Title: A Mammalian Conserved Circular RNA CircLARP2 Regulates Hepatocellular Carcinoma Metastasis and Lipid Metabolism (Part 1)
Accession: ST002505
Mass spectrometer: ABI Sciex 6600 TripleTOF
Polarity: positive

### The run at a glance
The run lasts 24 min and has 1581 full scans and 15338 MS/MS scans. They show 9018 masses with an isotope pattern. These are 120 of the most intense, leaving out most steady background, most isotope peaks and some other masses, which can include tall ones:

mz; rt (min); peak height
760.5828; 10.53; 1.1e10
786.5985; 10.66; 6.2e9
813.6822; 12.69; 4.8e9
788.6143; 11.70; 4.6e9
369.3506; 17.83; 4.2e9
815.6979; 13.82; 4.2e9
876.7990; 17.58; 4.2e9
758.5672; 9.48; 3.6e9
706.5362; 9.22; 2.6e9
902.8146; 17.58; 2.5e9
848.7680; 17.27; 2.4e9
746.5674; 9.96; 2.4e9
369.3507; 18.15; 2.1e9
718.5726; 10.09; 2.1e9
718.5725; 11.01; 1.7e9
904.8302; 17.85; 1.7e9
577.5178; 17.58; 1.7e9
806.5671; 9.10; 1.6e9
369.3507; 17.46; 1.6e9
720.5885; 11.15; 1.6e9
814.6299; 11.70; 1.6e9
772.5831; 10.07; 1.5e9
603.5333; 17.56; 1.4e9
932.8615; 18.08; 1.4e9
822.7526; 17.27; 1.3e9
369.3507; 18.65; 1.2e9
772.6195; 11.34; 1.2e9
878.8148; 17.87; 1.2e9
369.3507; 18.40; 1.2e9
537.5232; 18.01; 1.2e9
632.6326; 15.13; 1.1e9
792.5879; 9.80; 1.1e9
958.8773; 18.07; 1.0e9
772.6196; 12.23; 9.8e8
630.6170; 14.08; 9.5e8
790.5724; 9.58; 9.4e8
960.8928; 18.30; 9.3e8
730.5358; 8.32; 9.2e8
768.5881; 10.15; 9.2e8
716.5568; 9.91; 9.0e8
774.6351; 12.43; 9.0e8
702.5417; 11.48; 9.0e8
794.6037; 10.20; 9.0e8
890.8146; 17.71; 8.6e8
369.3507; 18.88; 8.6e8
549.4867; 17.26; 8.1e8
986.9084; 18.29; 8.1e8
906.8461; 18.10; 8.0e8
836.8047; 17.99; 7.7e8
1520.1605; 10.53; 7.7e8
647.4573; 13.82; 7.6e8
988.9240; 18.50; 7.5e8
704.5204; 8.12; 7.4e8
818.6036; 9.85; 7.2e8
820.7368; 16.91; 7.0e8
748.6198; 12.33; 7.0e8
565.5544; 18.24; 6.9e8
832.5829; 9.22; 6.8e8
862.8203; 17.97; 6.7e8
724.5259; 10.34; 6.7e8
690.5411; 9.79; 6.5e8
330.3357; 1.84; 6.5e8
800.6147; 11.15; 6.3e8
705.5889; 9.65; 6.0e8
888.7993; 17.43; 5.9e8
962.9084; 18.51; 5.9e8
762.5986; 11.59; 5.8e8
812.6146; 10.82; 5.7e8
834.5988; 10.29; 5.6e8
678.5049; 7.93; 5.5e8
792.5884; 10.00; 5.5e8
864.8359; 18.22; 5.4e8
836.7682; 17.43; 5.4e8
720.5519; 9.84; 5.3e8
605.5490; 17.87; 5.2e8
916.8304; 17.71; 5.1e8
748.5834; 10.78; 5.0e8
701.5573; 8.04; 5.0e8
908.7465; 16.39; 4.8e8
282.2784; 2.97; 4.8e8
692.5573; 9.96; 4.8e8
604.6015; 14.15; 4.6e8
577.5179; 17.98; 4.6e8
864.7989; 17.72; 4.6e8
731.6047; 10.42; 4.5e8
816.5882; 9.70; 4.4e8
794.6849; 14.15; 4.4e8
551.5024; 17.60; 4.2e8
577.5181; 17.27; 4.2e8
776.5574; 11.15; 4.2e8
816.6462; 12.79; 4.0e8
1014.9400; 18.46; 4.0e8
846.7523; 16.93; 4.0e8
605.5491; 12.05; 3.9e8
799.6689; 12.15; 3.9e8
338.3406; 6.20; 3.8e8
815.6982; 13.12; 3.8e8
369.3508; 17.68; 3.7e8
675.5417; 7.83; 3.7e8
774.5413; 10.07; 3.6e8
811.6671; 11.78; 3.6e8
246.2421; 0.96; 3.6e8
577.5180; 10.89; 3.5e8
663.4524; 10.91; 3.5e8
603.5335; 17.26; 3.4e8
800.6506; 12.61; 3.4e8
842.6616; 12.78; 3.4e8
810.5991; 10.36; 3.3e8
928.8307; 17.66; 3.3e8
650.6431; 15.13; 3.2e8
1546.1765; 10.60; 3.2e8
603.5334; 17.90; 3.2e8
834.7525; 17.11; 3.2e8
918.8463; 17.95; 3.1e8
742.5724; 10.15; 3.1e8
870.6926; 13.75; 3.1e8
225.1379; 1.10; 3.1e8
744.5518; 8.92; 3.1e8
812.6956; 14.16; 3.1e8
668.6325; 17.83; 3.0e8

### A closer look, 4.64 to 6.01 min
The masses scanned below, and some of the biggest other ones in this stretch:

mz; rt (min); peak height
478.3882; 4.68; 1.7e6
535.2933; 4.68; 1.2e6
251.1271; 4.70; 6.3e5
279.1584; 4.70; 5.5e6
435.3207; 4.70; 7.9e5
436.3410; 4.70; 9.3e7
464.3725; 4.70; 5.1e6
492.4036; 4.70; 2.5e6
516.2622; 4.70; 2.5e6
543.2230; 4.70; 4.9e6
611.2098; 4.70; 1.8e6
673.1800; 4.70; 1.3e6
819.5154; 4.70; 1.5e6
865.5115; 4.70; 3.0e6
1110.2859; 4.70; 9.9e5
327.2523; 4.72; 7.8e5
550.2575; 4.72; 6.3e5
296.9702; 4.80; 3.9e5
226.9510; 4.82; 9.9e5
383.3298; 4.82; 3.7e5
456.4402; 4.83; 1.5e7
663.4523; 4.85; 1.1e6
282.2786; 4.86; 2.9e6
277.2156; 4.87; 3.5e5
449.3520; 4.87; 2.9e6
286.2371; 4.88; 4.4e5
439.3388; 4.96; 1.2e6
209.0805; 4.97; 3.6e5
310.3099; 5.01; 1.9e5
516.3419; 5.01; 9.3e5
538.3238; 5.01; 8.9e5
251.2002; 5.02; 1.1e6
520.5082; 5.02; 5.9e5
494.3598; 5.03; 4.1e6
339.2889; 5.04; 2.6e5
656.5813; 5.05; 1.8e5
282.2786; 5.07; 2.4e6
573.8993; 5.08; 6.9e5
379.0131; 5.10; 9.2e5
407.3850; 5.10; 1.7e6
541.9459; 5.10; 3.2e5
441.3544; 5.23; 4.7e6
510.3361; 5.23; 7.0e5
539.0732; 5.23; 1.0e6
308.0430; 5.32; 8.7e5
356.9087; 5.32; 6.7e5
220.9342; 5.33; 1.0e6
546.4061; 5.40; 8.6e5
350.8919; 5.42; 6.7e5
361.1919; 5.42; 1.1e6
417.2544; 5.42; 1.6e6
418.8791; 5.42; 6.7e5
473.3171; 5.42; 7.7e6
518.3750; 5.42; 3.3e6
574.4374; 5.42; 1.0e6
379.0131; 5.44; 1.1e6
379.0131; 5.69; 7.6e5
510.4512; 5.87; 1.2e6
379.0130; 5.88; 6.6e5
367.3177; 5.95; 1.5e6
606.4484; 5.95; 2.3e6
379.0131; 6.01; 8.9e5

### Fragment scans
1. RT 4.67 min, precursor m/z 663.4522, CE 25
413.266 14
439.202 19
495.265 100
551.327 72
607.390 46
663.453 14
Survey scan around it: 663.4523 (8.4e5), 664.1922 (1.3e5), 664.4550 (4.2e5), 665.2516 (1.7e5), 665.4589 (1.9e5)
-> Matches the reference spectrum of Tris(2,4-di-tert-butylphenyl)phosphate. Formula C42H63O4P, ion [M+H]+, structure CC(C)(C)c1ccc(OP(=O)(Oc2ccc(C(C)(C)C)cc2C(C)(C)C)Oc2ccc(C(C)(C)C)cc2C(C)(C)C)c(C(C)(C)C)c1. Compound class: Organic phosphoric acids and derivatives.
Peaks:
- 495.265 C30H40O4P+
- 551.327 C34H48O4P+
- 607.390 C38H56O4P+ (C4H8 lost)
- 663.453 precursor

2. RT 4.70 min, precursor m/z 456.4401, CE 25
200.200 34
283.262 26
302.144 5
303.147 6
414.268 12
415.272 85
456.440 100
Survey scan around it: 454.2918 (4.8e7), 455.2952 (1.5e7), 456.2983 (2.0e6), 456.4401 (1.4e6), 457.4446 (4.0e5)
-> Ion formula probably C28H58NO3+. This scan alone may not settle the call. The spectrum may be mixed.

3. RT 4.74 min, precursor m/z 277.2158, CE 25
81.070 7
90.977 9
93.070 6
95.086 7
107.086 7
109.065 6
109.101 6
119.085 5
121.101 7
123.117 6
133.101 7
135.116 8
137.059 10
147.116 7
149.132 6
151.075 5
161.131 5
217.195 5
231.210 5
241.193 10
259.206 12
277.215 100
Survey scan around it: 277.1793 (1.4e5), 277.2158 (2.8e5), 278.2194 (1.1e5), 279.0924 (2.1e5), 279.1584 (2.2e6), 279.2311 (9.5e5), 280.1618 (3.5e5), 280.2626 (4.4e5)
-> Ion formula C18H29O2+; adduct and structure open. Confidence 1.00.
Peaks:
- 81.070 C6H9+
- 93.070 C7H9+
- 95.086 C7H11+
- 107.086 C8H11+
- 109.065 C7H9O+
- 109.101 C8H13+
- 119.085 C9H11+
- 121.101 C9H13+
- 123.117 C9H15+
- 133.101 C10H13+
- 135.116 C10H15+
- 137.059 C8H9O2+
- 147.116 C11H15+
- 149.132 C11H17+
- 151.075 C9H11O2+
- 217.195 C16H25+ (C2H4O2 lost)
- 231.210 C17H27+ (CH2O2 lost)
- 259.206 C18H27O+ (H2O lost)
- 277.215 precursor

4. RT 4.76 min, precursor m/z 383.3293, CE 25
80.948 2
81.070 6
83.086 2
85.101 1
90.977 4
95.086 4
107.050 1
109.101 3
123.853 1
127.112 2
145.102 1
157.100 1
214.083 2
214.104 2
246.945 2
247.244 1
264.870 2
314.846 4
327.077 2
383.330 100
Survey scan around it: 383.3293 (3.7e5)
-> Fragments with one fitting formula: 145.102 C11H13+, 127.112 C8H15O+, 109.101 C8H13+, 95.086 C7H11+, 85.101 C6H13+, 83.086 C6H11+, 81.070 C6H9+.

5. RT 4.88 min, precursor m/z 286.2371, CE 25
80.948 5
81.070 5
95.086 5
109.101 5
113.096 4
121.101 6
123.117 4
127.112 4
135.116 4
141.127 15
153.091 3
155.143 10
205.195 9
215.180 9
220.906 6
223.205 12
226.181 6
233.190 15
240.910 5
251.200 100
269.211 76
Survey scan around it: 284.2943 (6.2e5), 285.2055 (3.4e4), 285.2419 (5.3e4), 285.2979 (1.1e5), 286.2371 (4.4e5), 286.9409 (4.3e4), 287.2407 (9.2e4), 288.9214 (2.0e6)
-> C16H32NO3+; most likely C16H28O3 as [M+NH4]+. No structure assigned. Confidence 0.85.
Peaks:
- 81.070 C6H9+
- 95.086 C7H11+
- 109.101 C8H13+
- 121.101 C9H13+
- 127.112 C8H15O+
- 141.127 C9H17O+
- 155.143 C10H19O+
- 205.195 C15H25+
- 215.180 C16H23+
- 223.205 C15H27O+ (CH5NO2 lost)
- 226.181 C13H24NO2+ (C3H8O lost)
- 233.190 C16H25O+ (2 H2O + NH3 lost)
- 251.200 C16H27O2+ (H2O + NH3 lost)
- 269.211 C16H29O3+ (NH3 lost)

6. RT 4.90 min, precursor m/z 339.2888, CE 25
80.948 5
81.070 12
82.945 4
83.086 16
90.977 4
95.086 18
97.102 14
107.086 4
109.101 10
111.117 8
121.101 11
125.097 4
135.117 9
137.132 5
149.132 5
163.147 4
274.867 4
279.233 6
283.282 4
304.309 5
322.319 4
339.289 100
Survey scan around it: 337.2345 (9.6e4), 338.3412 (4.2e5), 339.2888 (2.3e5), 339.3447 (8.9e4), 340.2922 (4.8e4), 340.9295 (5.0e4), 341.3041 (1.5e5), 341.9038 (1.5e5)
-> Ion formula C21H39O3+; adduct and structure open. Confidence 1.00. Class: Glycerolipids.
Peaks:
- 81.070 C6H9+
- 83.086 C6H11+
- 95.086 C7H11+
- 97.102 C7H13+
- 107.086 C8H11+
- 109.101 C8H13+
- 111.117 C8H15+
- 121.101 C9H13+
- 125.097 C8H13O+
- 135.117 C10H15+
- 137.132 C10H17+
- 149.132 C11H17+
- 163.147 C12H19+
- 279.233 C18H31O2+ (C3H8O lost)
- 339.289 precursor

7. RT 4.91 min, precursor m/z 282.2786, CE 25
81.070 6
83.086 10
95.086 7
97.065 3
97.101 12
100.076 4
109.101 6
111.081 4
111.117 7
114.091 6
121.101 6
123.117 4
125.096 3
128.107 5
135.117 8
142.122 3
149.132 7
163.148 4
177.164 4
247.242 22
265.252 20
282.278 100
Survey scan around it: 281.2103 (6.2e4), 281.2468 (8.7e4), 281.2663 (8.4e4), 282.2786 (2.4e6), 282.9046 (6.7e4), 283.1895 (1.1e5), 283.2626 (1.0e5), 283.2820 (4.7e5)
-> Ion formula C18H36NO+; adduct and structure open. Confidence 0.99. Class: Fatty Acyls.
Peaks:
- 81.070 C6H9+
- 83.086 C6H11+
- 95.086 C7H11+
- 97.065 C6H9O+
- 97.101 C7H13+
- 100.076 C5H10NO+
- 109.101 C8H13+
- 111.081 C7H11O+
- 111.117 C8H15+
- 114.091 C6H12NO+
- 121.101 C9H13+
- 123.117 C9H15+
- 125.096 C8H13O+
- 128.107 C7H14NO+
- 135.117 C10H15+
- 142.122 C8H16NO+
- 149.132 C11H17+
- 247.242 C18H31+ (H2O + NH3 lost)
- 265.252 C18H33O+ (NH3 lost)
- 282.278 precursor

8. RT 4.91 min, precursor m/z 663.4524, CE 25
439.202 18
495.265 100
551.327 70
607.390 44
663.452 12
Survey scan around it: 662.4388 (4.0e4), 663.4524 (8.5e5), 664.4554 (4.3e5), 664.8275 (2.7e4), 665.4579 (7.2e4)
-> [M+H]+ of Tris(2,4-di-tert-butylphenyl)phosphate (C42H63O4P); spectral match. CC(C)(C)c1ccc(OP(=O)(Oc2ccc(C(C)(C)C)cc2C(C)(C)C)Oc2ccc(C(C)(C)C)cc2C(C)(C)C)c(C(C)(C)C)c1. (Organic phosphoric acids and derivatives).
Peaks:
- 439.202 C26H32O4P+
- 495.265 C30H40O4P+
- 551.327 C34H48O4P+
- 607.390 C38H56O4P+ (C4H8 lost)
- 663.452 precursor

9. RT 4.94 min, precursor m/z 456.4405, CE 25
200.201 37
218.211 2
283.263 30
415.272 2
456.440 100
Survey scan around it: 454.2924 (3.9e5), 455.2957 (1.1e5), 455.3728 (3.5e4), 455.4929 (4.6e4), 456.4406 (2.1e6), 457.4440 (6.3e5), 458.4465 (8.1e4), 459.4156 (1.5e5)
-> Level 4: C28H57NO3 | [M+H]+.
Peaks:
- 200.201 C12H26NO+
- 218.211 C12H28NO2+
- 283.263 C18H35O2+
- 456.440 precursor

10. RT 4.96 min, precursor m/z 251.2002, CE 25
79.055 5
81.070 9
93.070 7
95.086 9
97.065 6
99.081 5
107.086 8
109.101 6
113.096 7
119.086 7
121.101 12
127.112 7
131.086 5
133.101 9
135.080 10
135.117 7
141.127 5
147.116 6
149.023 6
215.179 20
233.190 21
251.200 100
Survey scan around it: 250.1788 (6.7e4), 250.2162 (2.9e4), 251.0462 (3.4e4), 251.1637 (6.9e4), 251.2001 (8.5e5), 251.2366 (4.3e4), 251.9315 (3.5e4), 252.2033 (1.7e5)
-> Ion formula C16H27O2+; adduct and structure open. Confidence 1.00.
Peaks:
- 79.055 C6H7+
- 81.070 C6H9+
- 93.070 C7H9+
- 95.086 C7H11+
- 97.065 C6H9O+
- 99.081 C6H11O+
- 107.086 C8H11+
- 109.101 C8H13+
- 113.096 C7H13O+
- 119.086 C9H11+
- 121.101 C9H13+
- 127.112 C8H15O+
- 131.086 C10H11+
- 133.101 C10H13+
- 135.080 C9H11O+
- 135.117 C10H15+
- 141.127 C9H17O+
- 147.116 C11H15+
- 215.179 C16H23+ (2 H2O lost)
- 233.190 C16H25O+ (H2O lost)
- 251.200 precursor

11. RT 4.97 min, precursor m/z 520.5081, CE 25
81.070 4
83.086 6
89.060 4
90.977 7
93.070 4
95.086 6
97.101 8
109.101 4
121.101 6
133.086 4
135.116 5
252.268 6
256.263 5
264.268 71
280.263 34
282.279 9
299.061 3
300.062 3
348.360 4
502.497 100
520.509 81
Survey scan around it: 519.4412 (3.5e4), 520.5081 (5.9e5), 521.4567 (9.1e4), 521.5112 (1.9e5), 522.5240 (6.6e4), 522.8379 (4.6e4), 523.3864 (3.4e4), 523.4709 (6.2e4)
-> ceramide; Cer 18:1;O2/16:0; C34H67NO3; [M+H-H2O]+.
Peaks:
- 81.070 C6H9+
- 83.086 C6H11+
- 95.086 C7H11+
- 97.101 C7H13+
- 121.101 C9H13+
- 135.116 C10H15+
- 252.268 C17H34N+
- 256.263 C16H34NO+
- 264.268 C18H34N+
- 280.263 C18H34NO+
- 282.279 C18H36NO+
- 502.497 C34H64NO+ (H2O lost)
- 520.509 precursor

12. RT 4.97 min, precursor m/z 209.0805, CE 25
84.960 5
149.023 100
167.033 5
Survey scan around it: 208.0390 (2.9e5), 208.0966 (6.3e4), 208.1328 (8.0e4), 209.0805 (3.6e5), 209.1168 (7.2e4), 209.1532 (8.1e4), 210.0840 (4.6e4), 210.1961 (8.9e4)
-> C11H13O4+; most likely C11H12O4 as [M+H]+. No structure assigned. Confidence 0.95.
Peaks:
- 149.023 C8H5O3+ (C3H8O lost)
- 167.033 C8H7O4+ (C3H6 lost)
Ranked candidates for C11H12O4 [M+H]+:
- 2-propoxycarbonylbenzoic acid, CCCOC(=O)c1ccccc1C(=O)O, p=15%
- other, p=85%

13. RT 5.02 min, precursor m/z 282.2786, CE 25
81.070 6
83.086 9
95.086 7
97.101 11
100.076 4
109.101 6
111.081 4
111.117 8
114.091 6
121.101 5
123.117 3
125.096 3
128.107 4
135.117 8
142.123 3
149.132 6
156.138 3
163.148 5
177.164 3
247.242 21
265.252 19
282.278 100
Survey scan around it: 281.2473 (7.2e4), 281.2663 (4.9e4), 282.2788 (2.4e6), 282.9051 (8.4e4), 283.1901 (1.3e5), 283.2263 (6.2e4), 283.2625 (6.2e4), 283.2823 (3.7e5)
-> Ion formula C18H36NO+; adduct and structure open. Confidence 0.99. Class: Fatty Acyls.
Peaks:
- 81.070 C6H9+
- 83.086 C6H11+
- 95.086 C7H11+
- 97.101 C7H13+
- 100.076 C5H10NO+
- 109.101 C8H13+
- 111.081 C7H11O+
- 111.117 C8H15+
- 114.091 C6H12NO+
- 121.101 C9H13+
- 123.117 C9H15+
- 125.096 C8H13O+
- 128.107 C7H14NO+
- 135.117 C10H15+
- 142.123 C8H16NO+
- 149.132 C11H17+
- 156.138 C9H18NO+
- 247.242 C18H31+ (H2O + NH3 lost)
- 265.252 C18H33O+ (NH3 lost)
- 282.278 precursor

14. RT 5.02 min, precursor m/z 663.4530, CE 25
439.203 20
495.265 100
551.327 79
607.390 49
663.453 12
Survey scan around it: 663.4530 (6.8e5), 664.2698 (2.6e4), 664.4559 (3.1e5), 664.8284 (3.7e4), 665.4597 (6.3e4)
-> Putatively Tris(2,4-di-tert-butylphenyl)phosphate (C42H63O4P, [M+H]+): CC(C)(C)c1ccc(OP(=O)(Oc2ccc(C(C)(C)C)cc2C(C)(C)C)Oc2ccc(C(C)(C)C)cc2C(C)(C)C)c(C(C)(C)C)c1. (Organic acids and derivatives > Organic phosphoric acids and derivatives).
Peaks:
- 439.203 C26H32O4P+
- 495.265 C30H40O4P+
- 551.327 C34H48O4P+
- 607.390 C38H56O4P+ (C4H8 lost)
- 663.453 precursor

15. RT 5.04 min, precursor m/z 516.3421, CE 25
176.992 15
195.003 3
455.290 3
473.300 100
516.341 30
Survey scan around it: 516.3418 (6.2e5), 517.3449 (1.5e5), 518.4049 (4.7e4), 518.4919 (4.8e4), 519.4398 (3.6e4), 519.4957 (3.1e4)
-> Probably LPE O-20:1, C25H52NO6P, as [M+Na]+. Confidence 0.74.
Peaks:
- 176.992 C3H7NaO5P+
- 473.300 C23H47NaO6P+ (C2H5N lost)
- 516.341 precursor

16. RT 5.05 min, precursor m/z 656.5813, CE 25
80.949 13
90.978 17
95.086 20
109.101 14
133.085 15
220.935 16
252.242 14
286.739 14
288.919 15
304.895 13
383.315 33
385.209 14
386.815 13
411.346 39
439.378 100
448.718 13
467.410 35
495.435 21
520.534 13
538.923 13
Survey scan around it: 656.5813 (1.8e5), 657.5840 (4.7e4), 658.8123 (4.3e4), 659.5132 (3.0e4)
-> Level 3: TG 36:0 | C39H74O6 | [M+NH4]+.
Peaks:
- 95.086 C7H11+
- 109.101 C8H13+
- 383.315 C23H43O4+
- 411.346 C25H47O4+
- 439.378 C27H51O4+
- 467.410 C29H55O4+

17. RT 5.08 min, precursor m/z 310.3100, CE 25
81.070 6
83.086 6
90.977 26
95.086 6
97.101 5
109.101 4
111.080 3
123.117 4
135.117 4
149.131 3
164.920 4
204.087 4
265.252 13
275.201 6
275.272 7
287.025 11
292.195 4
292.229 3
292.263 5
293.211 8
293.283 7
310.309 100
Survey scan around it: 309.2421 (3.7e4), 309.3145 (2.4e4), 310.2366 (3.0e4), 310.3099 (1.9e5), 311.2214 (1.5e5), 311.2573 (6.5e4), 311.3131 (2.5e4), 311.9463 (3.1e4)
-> Ion formula probably C20H40NO+.

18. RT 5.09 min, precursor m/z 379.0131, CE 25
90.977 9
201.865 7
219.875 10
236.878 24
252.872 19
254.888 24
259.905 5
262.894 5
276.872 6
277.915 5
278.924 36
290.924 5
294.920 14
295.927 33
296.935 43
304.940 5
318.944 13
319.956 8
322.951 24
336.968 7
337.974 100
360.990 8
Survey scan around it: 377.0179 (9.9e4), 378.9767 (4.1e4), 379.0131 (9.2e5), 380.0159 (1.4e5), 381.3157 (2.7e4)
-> Reads as inorganic or metal-containing ion. Confidence 0.80.

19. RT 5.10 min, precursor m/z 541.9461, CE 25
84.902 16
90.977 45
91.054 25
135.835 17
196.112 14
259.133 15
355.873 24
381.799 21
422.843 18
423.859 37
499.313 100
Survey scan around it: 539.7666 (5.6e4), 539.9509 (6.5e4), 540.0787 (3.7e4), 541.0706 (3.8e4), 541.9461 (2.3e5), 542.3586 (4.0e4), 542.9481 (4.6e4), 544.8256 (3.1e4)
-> Reads as inorganic or metal-containing ion. Confidence 0.65.

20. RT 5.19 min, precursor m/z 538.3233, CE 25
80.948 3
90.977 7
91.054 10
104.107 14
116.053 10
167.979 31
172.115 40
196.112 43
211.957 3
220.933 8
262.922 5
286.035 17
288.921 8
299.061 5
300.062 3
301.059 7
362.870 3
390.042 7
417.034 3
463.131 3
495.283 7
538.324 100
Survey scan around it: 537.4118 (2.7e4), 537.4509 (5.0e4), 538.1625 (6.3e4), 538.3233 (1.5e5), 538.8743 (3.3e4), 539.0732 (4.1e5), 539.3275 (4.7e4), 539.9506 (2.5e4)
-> Elutes with scan 15, and together they fit one molecule, C25H52NO6P, as [M+Na]+ there and [M+2Na-H]+ here. Going by this scan only: Fragments with one fitting formula: 104.107 C5H14NO+, 91.054 C7H7+. Often a marker: 104.107 (choline), 91.054 (benzyl or tropylium); isomers are possible.

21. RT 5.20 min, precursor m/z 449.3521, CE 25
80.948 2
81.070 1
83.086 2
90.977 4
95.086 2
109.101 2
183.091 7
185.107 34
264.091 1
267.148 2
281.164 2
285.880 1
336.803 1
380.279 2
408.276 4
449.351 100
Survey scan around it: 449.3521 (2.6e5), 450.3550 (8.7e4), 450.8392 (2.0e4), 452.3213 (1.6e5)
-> Probably FA 18:1 amide of n-phenyl-1,4-benzenediamine, C30H44N2O, as [M+H]+. Confidence 0.76.
Peaks:
- 81.070 C6H9+
- 83.086 C6H11+
- 95.086 C7H11+
- 109.101 C8H13+
- 183.091 C12H11N2+
- 185.107 C12H13N2+
- 281.164 C18H21N2O+
- 449.351 precursor

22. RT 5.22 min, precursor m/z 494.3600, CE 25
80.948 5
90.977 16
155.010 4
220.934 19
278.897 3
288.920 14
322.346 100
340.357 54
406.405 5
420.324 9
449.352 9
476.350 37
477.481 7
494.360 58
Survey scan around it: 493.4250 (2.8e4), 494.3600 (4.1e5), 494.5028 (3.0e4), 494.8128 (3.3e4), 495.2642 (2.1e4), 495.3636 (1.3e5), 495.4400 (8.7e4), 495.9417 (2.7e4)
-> Appears at about the same time as scan 15, and together they fit one molecule, C25H52NO6P, as [M+Na]+ there and [M+H]+ here. Probably LPE O-20:1, C25H52NO6P, as [M+H]+. Confidence 0.80.
Peaks:
- 155.010 C3H8O5P+
- 322.346 C22H44N+
- 340.357 C22H46NO+
- 420.324 C22H47NO4P+ (C3H6O2 lost)
- 476.350 C25H51NO5P+ (H2O lost)
- 494.360 precursor

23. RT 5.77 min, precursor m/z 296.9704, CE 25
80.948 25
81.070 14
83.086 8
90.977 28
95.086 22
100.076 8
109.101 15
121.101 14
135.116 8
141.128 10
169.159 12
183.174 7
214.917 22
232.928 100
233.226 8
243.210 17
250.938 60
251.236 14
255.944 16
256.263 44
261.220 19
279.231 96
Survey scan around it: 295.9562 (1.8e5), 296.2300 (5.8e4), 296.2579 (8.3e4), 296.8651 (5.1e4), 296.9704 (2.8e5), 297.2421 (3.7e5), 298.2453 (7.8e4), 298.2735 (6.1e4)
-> Fragments with one fitting formula: 95.086 C7H11+, 83.086 C6H11+, 81.070 C6H9+. The spectrum may be mixed.

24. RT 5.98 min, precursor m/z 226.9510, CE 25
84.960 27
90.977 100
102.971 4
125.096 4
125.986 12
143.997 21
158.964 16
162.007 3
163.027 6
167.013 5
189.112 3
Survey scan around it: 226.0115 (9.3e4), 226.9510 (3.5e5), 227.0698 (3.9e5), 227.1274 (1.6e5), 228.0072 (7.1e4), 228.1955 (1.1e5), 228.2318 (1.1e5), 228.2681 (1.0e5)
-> Reads as salt cluster ion. Confidence 0.80. The spectrum may be mixed.

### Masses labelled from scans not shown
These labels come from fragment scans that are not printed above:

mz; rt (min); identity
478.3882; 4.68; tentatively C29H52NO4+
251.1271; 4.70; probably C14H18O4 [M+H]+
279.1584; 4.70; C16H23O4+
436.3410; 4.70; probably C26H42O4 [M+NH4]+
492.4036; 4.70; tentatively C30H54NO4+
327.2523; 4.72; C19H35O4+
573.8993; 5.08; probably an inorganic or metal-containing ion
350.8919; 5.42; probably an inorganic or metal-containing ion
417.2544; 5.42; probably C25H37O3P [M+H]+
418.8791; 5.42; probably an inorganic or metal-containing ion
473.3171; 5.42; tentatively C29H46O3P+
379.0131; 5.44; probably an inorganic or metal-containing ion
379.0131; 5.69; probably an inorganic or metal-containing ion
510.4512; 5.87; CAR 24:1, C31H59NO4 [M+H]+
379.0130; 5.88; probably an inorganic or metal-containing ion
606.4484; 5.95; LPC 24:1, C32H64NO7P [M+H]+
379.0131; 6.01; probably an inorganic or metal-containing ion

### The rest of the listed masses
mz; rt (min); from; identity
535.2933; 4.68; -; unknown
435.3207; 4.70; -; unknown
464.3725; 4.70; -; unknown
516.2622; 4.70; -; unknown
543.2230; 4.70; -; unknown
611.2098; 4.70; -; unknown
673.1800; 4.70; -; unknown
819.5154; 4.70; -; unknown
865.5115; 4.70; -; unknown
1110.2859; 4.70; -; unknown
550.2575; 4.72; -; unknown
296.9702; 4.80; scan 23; unknown
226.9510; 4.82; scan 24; probably a salt cluster ion
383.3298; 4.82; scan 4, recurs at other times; unknown (perhaps background, or a peak's tail)
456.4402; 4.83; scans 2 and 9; probably C28H57NO3 [M+H]+
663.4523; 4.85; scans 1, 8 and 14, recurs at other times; putatively Tris(2,4-di-tert-butylphenyl)phosphate, C42H63O4P [M+H]+, usually a lab contaminant (perhaps background, or a peak's tail)
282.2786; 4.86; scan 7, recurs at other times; C18H36NO+ (perhaps background, or a peak's tail)
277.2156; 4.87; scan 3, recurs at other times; C18H29O2+ (perhaps background, or a peak's tail)
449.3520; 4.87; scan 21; likely FA 18:1 amide of n-phenyl-1,4-benzenediamine, C30H44N2O [M+H]+
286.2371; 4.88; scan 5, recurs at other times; probably C16H28O3 [M+NH4]+ (perhaps background, or a peak's tail)
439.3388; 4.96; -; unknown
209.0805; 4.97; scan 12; probably C11H12O4 [M+H]+
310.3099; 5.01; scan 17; tentatively C20H40NO+
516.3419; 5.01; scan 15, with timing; probably [M+Na]+ of the molecule that gives 494.3598 (likely LPE O-20:1)
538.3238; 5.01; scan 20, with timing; probably [M+2Na-H]+ of the molecule that gives 494.3598 (likely LPE O-20:1)
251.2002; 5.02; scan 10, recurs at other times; C16H27O2+ (perhaps background, or a peak's tail)
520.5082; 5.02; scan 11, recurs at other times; Cer 18:1;O2/16:0, C34H67NO3 [M+H-H2O]+ (perhaps background, or a peak's tail)
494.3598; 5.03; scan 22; likely LPE O-20:1, C25H52NO6P [M+H]+
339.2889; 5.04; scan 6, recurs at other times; C21H39O3+ (perhaps background, or a peak's tail)
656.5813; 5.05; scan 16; TG 36:0, C39H74O6 [M+NH4]+
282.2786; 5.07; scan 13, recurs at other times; C18H36NO+ (perhaps background, or a peak's tail)
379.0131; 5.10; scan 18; probably an inorganic or metal-containing ion
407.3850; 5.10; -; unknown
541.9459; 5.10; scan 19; probably an inorganic or metal-containing ion
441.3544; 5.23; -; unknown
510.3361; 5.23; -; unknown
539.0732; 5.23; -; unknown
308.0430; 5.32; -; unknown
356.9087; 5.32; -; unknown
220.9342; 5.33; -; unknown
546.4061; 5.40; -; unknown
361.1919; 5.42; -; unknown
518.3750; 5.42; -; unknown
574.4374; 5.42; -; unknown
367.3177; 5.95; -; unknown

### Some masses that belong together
- At 5.03 min, 3 masses probably come from one molecule, likely LPE O-20:1 (C25H52NO6P): 494.3598 [M+H]+, 516.3419 [M+Na]+ and 538.3238 [M+2Na-H]+.